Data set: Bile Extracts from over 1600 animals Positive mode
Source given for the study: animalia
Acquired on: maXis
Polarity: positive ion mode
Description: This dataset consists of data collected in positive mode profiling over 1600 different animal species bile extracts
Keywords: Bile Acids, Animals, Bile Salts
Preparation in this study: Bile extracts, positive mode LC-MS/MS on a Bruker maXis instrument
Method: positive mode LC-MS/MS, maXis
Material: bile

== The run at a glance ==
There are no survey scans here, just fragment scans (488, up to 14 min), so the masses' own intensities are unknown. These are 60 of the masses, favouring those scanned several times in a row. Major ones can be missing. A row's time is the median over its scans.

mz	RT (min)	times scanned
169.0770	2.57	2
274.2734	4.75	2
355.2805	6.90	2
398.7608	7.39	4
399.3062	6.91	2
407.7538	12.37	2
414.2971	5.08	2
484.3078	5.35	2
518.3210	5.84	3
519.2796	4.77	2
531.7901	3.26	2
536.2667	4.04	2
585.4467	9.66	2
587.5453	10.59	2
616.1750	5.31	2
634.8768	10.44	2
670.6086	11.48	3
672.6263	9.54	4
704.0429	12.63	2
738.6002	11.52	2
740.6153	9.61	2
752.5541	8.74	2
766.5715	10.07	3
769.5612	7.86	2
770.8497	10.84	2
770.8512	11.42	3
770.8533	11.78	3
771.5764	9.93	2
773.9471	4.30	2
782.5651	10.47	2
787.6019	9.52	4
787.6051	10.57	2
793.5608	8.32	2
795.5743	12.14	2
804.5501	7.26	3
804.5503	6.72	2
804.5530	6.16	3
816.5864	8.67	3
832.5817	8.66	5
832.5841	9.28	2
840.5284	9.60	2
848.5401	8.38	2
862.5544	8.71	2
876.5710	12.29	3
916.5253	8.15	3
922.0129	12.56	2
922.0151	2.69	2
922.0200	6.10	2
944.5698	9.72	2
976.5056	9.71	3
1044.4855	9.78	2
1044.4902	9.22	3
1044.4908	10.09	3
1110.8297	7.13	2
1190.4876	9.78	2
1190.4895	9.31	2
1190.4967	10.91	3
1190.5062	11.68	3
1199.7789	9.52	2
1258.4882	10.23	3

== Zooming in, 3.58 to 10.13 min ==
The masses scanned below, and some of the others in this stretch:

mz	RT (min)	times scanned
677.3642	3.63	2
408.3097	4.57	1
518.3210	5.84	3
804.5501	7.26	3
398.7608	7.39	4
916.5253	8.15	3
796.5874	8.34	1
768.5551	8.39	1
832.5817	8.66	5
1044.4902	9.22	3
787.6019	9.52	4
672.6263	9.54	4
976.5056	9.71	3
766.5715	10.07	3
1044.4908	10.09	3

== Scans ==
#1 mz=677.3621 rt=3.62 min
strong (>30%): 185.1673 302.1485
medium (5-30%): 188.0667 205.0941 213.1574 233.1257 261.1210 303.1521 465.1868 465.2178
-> Ion C36H49N6O7+, likely [M+H]+ of C36H48N6O7; structure open.
Peak assignments:
  m/z 465.2178 C27H31NO6+•
  m/z 465.1868 C23H25N6O5+
  m/z 205.0941 C6H13N4O4+
  m/z 188.0667 C6H10N3O4+
Possible structures for C36H48N6O7 [M+H]+ (probability):
  CCC(C)C(N)C(=O)NC(C(=O)NC(Cc1ccc(O)cc1)C(=O)N1CCCC1C(=O)NC(Cc1c[nH]c2ccccc12)C(=O)O)C(C)C 0.20
  CCC(C)C(NC(=O)C(N)C(C)C)C(=O)NC(Cc1ccc(O)cc1)C(=O)N1CCCC1C(=O)NC(Cc1c[nH]c2ccccc12)C(=O)O (in silico) 0.13
  something else 0.67

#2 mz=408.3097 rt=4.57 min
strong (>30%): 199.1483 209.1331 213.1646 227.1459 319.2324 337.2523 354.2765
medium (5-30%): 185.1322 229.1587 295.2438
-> The ion is C24H42NO4+.
Peak assignments:
  m/z 337.2523 C24H33O+
  m/z 295.2438 C22H31+
  m/z 213.1646 C16H21+
  m/z 209.1331 C16H17+
  m/z 199.1483 C15H19+
  m/z 185.1322 C14H17+

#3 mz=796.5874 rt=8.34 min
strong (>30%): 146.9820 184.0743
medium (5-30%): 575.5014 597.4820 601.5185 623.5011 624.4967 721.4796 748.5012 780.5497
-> Ion C45H83NO8P+, likely [M+H]+ of C45H82NO8P; structure open.
Peak assignments:
  m/z 780.5497 C44H79NO8P+
  m/z 624.4967 C33H71NO7P+
  m/z 623.5011 C34H72O7P+
  m/z 601.5185 C39H69O4+
  m/z 597.4820 C32H70O7P+
  m/z 575.5014 C37H67O4+

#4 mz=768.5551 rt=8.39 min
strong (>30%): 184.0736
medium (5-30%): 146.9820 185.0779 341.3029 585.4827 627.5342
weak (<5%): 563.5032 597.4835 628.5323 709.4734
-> The ion is C43H79NO8P+.
Peak assignments:
  m/z 628.5323 C40H70NO4+
  m/z 627.5342 C41H71O4+
  m/z 563.5032 C36H67O4+
  m/z 341.3029 C21H41O3+

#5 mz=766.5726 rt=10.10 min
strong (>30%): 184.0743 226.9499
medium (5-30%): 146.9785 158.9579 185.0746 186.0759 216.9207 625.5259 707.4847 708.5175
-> The ion is C44H81NO7P+. Class: Glycerophospholipids.

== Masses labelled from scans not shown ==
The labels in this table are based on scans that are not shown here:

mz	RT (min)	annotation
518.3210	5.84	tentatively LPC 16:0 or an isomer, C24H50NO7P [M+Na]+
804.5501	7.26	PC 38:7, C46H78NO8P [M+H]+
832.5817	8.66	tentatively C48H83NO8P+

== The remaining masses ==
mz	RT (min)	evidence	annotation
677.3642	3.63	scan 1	probably C36H48N6O7 [M+H]+
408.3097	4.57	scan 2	C24H42NO4+
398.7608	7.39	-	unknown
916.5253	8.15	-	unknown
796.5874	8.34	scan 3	probably C45H82NO8P [M+H]+
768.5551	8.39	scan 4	C43H79NO8P+
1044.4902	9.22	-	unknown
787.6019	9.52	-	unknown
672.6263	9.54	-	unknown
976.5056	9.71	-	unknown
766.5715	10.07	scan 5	C44H81NO7P+
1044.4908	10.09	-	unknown